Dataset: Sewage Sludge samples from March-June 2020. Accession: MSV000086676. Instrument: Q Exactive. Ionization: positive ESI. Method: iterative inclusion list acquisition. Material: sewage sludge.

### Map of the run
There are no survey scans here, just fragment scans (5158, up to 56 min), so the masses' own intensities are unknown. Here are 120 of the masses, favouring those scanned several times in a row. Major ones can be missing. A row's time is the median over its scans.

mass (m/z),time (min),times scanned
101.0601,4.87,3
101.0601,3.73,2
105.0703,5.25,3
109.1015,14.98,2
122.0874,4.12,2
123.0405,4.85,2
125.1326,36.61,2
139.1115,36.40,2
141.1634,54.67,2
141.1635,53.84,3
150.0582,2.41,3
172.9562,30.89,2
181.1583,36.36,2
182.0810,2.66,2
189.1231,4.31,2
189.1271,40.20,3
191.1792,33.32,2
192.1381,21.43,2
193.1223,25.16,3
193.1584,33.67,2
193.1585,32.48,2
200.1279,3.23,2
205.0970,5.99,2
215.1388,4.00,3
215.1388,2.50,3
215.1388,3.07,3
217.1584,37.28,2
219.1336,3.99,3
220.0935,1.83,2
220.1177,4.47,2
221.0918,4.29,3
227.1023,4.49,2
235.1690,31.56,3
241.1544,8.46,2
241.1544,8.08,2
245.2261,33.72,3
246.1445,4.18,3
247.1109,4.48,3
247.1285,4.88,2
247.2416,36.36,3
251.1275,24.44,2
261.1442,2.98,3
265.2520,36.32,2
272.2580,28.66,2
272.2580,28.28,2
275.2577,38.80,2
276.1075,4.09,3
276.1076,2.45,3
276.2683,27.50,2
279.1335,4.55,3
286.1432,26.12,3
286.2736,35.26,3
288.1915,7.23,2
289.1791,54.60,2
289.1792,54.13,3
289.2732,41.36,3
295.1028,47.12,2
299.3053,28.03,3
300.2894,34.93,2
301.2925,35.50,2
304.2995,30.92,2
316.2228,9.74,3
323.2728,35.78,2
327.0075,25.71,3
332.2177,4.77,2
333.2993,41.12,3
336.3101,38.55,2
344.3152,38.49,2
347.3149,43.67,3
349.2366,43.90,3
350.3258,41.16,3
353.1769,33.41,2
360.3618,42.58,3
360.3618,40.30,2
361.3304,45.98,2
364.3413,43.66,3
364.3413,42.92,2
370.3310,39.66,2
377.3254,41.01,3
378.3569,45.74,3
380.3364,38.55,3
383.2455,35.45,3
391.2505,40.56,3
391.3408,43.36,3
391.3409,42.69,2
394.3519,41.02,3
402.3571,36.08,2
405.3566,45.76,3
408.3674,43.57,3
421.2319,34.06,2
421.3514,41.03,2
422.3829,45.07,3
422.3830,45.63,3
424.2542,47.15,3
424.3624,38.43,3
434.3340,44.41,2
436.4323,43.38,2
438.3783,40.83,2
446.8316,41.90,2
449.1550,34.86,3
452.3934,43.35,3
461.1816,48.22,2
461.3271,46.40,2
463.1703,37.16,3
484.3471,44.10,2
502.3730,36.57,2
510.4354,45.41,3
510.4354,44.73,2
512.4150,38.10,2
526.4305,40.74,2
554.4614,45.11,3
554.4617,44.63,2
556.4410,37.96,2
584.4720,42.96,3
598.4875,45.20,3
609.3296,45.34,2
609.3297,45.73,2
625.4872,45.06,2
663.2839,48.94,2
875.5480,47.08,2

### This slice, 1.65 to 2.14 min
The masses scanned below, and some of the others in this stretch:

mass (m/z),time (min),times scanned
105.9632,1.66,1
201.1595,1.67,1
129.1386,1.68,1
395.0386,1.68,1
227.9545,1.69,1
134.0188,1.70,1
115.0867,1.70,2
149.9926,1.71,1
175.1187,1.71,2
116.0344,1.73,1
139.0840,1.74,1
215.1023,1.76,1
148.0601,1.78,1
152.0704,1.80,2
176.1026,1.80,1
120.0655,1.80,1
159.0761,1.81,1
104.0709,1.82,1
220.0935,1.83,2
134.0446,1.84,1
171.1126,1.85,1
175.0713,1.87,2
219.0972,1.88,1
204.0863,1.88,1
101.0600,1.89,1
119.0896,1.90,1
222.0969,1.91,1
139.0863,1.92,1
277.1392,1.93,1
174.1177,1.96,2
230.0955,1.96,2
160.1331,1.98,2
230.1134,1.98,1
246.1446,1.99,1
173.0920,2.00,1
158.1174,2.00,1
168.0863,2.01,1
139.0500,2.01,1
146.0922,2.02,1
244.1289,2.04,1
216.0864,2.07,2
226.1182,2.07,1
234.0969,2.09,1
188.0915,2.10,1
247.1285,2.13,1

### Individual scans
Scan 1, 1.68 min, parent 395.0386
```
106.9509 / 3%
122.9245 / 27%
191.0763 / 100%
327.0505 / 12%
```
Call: Formula candidates: C12H15N2O11S+, score 0.13. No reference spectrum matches.

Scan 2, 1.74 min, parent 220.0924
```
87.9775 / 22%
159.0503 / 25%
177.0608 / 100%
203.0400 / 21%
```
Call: Ion formula probably C7H14N3O5+. This spectrum alone may not be enough to confirm it. Much of the strong signal is not assigned to this ion.

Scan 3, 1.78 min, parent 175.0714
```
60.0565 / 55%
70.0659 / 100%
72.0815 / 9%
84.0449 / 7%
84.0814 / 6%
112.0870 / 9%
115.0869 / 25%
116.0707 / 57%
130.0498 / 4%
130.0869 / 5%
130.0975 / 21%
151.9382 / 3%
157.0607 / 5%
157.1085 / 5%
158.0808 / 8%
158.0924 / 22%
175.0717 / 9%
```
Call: Ion formula C6H11N2O4+; adduct and structure open. (p = 0.97).
Peak formulas, by exact mass: m/z 70.0659 C4H8N+; m/z 72.0815 C4H10N+; m/z 84.0449 C4H6NO+ loss of C2H5NO3; m/z 84.0814 C5H10N+ loss of CHNO4; m/z 116.0707 C5H10NO2+ loss of CHNO2; m/z 157.0607 C6H9N2O3+ loss of H2O; m/z 175.0717 C6H11N2O4+ (precursor)

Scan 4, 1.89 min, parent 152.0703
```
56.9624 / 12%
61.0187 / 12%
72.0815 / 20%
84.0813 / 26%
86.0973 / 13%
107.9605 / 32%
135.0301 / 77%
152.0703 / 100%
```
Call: C8H10NO2+; most likely C8H9NO2 as [M+H]+. No structure assigned.

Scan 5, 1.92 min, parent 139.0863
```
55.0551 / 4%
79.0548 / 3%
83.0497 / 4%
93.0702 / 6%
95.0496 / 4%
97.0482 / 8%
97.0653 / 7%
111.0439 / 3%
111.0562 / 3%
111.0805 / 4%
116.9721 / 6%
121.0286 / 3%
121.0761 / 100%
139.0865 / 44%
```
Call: C7H11N2O+; most likely C7H10N2O as [M+H]+. No structure assigned. (p = 0.81).
Peak formulas, by exact mass: m/z 83.0497 C5H7O+ loss of C2H4N2; m/z 97.0653 C6H9O+ loss of CH2N2; m/z 121.0761 C7H9N2+ loss of H2O; m/z 139.0865 C7H11N2O+ (precursor)

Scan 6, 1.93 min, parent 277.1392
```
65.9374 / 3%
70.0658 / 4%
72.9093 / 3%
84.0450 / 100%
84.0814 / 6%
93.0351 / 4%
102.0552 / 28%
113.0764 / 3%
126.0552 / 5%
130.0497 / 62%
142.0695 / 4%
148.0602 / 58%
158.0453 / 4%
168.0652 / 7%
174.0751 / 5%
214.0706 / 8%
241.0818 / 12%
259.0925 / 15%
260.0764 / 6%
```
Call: Ion formula C11H21N2O6+; adduct and structure open. (p = 1.00). Class: Carboxylic acids and derivatives.
Peak formulas, by exact mass: m/z 84.0450 C4H6NO+; m/z 84.0814 C5H10N+; m/z 102.0552 C4H8NO2+; m/z 126.0552 C6H8NO2+; m/z 130.0497 C5H8NO3+; m/z 148.0602 C5H10NO4+; m/z 158.0453 C6H8NO4+; m/z 168.0652 C8H10NO3+

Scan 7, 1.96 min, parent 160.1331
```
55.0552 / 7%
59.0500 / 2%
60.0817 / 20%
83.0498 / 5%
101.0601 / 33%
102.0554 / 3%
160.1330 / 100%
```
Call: Ion formula C8H18NO2+; adduct and structure open. (p = 1.00).
Peak formulas, by exact mass: m/z 55.0552 C4H7+; m/z 59.0500 C3H7O+; m/z 60.0817 C3H10N+; m/z 83.0498 C5H7O+; m/z 101.0601 C5H9O2+ loss of C3H9N; m/z 102.0554 C4H8NO2+ loss of C4H10; m/z 160.1330 C8H18NO2+ (precursor)

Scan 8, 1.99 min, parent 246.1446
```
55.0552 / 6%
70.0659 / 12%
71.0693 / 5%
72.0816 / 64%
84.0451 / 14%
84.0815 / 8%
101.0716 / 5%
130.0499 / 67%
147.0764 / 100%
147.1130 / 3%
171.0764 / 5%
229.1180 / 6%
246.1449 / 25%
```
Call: Tentatively H-Val-Gln-OH, CC(C)C(N)C(=O)NC(CCC(N)=O)C(=O)O or a related isomer (C10H19N3O4, [M+H]+). (p = 0.64). Class: Carboxylic acids and derivatives.
Peak formulas, by exact mass: m/z 55.0552 C4H7+; m/z 70.0659 C4H8N+; m/z 72.0816 C4H10N+; m/z 84.0451 C4H6NO+; m/z 84.0815 C5H10N+; m/z 101.0716 C4H9N2O+; m/z 130.0499 C5H8NO3+; m/z 147.0764 C5H11N2O3+ loss of C5H9NO; m/z 171.0764 C7H11N2O3+ loss of C3H9NO; m/z 229.1180 C10H17N2O4+ loss of NH3; m/z 246.1449 C10H20N3O4+ (precursor)

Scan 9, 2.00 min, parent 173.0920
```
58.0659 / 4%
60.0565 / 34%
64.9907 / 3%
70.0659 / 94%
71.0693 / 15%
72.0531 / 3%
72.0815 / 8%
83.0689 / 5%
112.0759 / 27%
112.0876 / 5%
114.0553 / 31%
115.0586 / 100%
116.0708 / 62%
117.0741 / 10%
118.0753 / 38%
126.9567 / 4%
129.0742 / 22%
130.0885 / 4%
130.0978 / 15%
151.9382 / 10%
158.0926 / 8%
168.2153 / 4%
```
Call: C7H13N2O3+; most likely C7H12N2O3 as [M+H]+. No structure assigned. (p = 0.86). Class: Carboxylic acids and derivatives.
Possible structures for C7H12N2O3 [M+H]+ (probability): 0.42 Glycyl-L-proline, NCC(=O)N1CCCC1C(=O)O; 0.58 other
Peak formulas, by exact mass: m/z 70.0659 C4H8N+; m/z 72.0815 C4H10N+; m/z 112.0759 C6H10NO+ loss of CH3NO2; m/z 114.0553 C5H8NO2+ loss of C2H5NO; m/z 116.0708 C5H10NO2+ loss of C2H3NO

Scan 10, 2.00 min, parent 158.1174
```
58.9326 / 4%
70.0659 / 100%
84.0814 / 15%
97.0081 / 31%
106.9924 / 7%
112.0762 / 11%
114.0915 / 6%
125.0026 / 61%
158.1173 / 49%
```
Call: C8H16NO2+; most likely C8H15NO2 as [M+H]+. No structure assigned. (p = 0.91).
Peak formulas, by exact mass: m/z 70.0659 C4H8N+ loss of C4H8O2; m/z 84.0814 C5H10N+ loss of C3H6O2; m/z 112.0762 C6H10NO+ loss of C2H6O; m/z 114.0915 C6H12NO+ loss of C2H4O; m/z 158.1173 C8H16NO2+ (precursor)

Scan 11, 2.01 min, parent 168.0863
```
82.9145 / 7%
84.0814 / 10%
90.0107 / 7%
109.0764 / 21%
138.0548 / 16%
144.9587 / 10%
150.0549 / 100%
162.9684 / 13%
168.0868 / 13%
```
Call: By mass alone: 84.0814 C5H10N+. Formula: undetermined. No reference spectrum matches.

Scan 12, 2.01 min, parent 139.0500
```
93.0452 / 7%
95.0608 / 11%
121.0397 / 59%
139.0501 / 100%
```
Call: [M+H]+, C6H6N2O2, O=C(O)C=Cc1c[nH]cn1, Urocanic acid [level 2]. Class: Organoheterocyclic compounds > Azoles.
Peak formulas, by exact mass: m/z 93.0452 C5H5N2+ loss of CH2O2; m/z 95.0608 C5H7N2+ loss of CO2; m/z 121.0397 C6H5N2O+ loss of H2O; m/z 139.0501 C6H7N2O2+ (precursor)

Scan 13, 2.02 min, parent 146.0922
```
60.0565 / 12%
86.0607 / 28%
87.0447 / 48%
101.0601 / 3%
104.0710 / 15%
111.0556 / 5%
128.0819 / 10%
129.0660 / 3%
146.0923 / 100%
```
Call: Neutral formula C5H11N3O2 ([M+H]+); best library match 4-guanidinobutanoic acid, SMILES N=C(N)NCCCC(=O)O. Isomers are not excluded. Belongs to Carboxylic acids and derivatives.
Peak formulas, by exact mass: m/z 86.0607 C4H8NO+ loss of CH4N2O; m/z 87.0447 C4H7O2+ loss of CH5N3; m/z 104.0710 C4H10NO2+ loss of CH2N2; m/z 111.0556 C5H7N2O+ loss of H2O + NH3; m/z 128.0819 C5H10N3O+ loss of H2O; m/z 129.0660 C5H9N2O2+ loss of NH3; m/z 146.0923 C5H12N3O2+ (precursor)

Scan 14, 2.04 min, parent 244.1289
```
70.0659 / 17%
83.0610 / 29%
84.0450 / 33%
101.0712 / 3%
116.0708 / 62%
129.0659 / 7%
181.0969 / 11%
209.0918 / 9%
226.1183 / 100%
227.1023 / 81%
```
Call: Tentatively glutaminylproline, NC(=O)CCC(N)C(=O)N1CCCC1C(=O)O or a related isomer (C10H17N3O4, [M+H]+). (p = 0.61). Class: Carboxylic acids and derivatives.
Peak formulas, by exact mass: m/z 70.0659 C4H8N+; m/z 83.0610 C4H7N2+; m/z 84.0450 C4H6NO+; m/z 116.0708 C5H10NO2+; m/z 129.0659 C5H9N2O2+; m/z 181.0969 C9H13N2O2+ loss of CH5NO2; m/z 209.0918 C10H13N2O3+ loss of H2O + NH3; m/z 226.1183 C10H16N3O3+ loss of H2O

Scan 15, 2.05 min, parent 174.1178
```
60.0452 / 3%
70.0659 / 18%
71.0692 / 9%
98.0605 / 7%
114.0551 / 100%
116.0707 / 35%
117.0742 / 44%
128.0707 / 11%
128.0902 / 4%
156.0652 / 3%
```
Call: Formula: undetermined. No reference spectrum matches.

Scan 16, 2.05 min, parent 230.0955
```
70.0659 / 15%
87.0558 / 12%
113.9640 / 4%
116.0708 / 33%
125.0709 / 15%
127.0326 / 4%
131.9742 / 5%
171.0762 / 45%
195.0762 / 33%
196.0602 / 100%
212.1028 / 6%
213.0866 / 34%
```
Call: Ion formula C9H16N3O2S+; adduct and structure open. A better scan would help confirm this. Much of the strong signal is not assigned to this ion.

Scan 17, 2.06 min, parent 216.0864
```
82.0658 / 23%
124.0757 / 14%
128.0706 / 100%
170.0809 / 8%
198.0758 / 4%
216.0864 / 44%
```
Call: Ion formula C9H14NO5+; adduct and structure open. (p = 1.00). Class: Carboxylic acids and derivatives.
Peak formulas, by exact mass: m/z 82.0658 C5H8N+; m/z 124.0757 C7H10NO+ loss of C2H4O4; m/z 128.0706 C6H10NO2+ loss of C3H4O3; m/z 170.0809 C8H12NO3+ loss of CH2O2; m/z 216.0864 C9H14NO5+ (precursor)

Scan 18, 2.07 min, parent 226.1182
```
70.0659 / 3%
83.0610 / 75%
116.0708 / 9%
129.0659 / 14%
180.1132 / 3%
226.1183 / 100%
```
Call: Appears at about the same time as scan 14, and together they fit one molecule, C10H17N3O4, as [M+H]+ there and [M+H-H2O]+ here. That would make the ion C10H16N3O3+.
Peak formulas, by exact mass: m/z 70.0659 C4H8N+; m/z 83.0610 C4H7N2+; m/z 116.0708 C5H10NO2+; m/z 129.0659 C5H9N2O2+ loss of C5H7NO; m/z 226.1183 C10H16N3O3+ (precursor)

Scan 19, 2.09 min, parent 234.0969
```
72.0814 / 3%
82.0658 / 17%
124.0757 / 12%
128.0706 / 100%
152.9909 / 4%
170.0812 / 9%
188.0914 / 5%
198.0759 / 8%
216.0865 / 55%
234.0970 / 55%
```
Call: C9H16NO6+; most likely C9H15NO6 as [M+H]+. No structure assigned. (p = 0.99). Class: Carboxylic acids and derivatives.
Possible structures for C9H15NO6 [M+H]+ (probability): 0.35 2-[(1-carboxy-2-methylpropyl)amino]butanedioic acid, CC(C)C(NC(CC(=O)O)C(=O)O)C(=O)O; 0.08 2-[[(1S)-1-carboxyethyl]amino]hexanedioic acid, CC(NC(CCCC(=O)O)C(=O)O)C(=O)O; 0.57 other
Peak formulas, by exact mass: m/z 82.0658 C5H8N+; m/z 124.0757 C7H10NO+; m/z 128.0706 C6H10NO2+; m/z 170.0812 C8H12NO3+ loss of CH2O2 + H2O; m/z 188.0914 C8H14NO4+ loss of CH2O2; m/z 198.0759 C9H12NO4+ loss of 2 H2O; m/z 216.0865 C9H14NO5+ loss of H2O; m/z 234.0970 C9H16NO6+ (precursor)

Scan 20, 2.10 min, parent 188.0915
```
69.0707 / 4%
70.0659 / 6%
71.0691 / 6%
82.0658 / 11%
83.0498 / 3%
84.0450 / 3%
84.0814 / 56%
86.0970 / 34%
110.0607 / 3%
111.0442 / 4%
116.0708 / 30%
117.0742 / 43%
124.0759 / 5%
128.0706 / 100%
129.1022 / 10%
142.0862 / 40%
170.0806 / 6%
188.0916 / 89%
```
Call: Ion formula C8H14NO4+; adduct and structure open. (p = 1.00).
Peak formulas, by exact mass: m/z 70.0659 C4H8N+; m/z 82.0658 C5H8N+; m/z 84.0814 C5H10N+; m/z 86.0970 C5H12N+; m/z 116.0708 C5H10NO2+ loss of C3H4O2; m/z 124.0759 C7H10NO+ loss of CH2O2 + H2O; m/z 128.0706 C6H10NO2+ loss of C2H4O2; m/z 142.0862 C7H12NO2+ loss of CH2O2; m/z 188.0916 C8H14NO4+ (precursor)

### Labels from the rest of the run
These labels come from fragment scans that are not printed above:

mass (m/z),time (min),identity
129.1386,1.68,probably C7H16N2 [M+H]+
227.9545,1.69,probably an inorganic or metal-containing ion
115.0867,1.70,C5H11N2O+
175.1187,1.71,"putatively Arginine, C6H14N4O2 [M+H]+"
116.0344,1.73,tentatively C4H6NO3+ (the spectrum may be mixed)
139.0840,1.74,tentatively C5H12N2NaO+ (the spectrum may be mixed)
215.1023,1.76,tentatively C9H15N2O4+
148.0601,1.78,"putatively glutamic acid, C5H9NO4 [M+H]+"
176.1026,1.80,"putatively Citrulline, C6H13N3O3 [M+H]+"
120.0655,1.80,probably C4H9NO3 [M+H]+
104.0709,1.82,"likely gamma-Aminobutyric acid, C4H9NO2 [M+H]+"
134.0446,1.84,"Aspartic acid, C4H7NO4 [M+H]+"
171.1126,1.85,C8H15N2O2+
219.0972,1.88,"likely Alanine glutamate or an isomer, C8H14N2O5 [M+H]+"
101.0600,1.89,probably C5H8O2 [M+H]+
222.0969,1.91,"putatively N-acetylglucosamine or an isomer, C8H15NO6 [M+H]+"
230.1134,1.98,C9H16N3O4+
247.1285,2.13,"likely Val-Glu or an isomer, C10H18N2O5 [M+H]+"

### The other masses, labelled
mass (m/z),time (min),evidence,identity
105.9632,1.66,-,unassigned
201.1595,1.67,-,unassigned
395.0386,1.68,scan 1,unassigned
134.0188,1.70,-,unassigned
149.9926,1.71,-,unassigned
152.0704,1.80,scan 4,probably C8H9NO2 [M+H]+
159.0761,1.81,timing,probably [M+H-NH3]+ of the molecule that gives 176.1026 (putatively Citrulline)
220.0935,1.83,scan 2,tentatively C7H14N3O5+ (the spectrum may be mixed)
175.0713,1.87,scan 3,C6H11N2O4+
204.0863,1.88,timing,probably [M+H-H2O]+ of the molecule that gives 222.0969 (putatively N-acetylglucosamine or an isomer)
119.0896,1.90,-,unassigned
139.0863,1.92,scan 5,probably C7H10N2O [M+H]+
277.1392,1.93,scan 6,C11H21N2O6+
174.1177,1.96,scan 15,unassigned
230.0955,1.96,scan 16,probably C9H16N3O2S+ (the spectrum may be mixed)
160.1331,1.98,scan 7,C8H18NO2+
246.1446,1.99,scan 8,"tentatively H-Val-Gln-OH or an isomer, C10H19N3O4 [M+H]+"
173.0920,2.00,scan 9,probably C7H12N2O3 [M+H]+
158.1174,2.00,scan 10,probably C8H15NO2 [M+H]+
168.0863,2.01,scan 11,unassigned
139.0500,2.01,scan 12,"putatively Urocanic acid, C6H6N2O2 [M+H]+"
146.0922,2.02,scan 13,"putatively 4-guanidinobutanoic acid, C5H11N3O2 [M+H]+"
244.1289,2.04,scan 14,"tentatively glutaminylproline or an isomer, C10H17N3O4 [M+H]+"
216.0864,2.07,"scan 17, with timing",probably [M+H-H2O]+ of the molecule that gives 234.0969 (C9H15NO6)
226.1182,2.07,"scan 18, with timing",probably [M+H-H2O]+ of the molecule that gives 244.1289 (tentatively glutaminylproline or an isomer)
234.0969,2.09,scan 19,probably C9H15NO6 [M+H]+
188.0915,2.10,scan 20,C8H14NO4+

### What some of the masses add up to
- At 1.80 min, 2 masses probably come from one molecule, putatively Citrulline (C6H13N3O3): 176.1026 [M+H]+ and 159.0761 [M+H-NH3]+.
- At 1.91 min, 2 masses probably come from one molecule, putatively N-acetylglucosamine or an isomer (C8H15NO6): 222.0969 [M+H]+ and 204.0863 [M+H-H2O]+.
- At 2.04 min, 2 masses probably come from one molecule, tentatively glutaminylproline or an isomer (C10H17N3O4): 244.1289 [M+H]+ and 226.1182 [M+H-H2O]+.
- At 2.09 min, 2 masses probably come from one molecule, C9H15NO6: 234.0969 [M+H]+ and 216.0864 [M+H-H2O]+.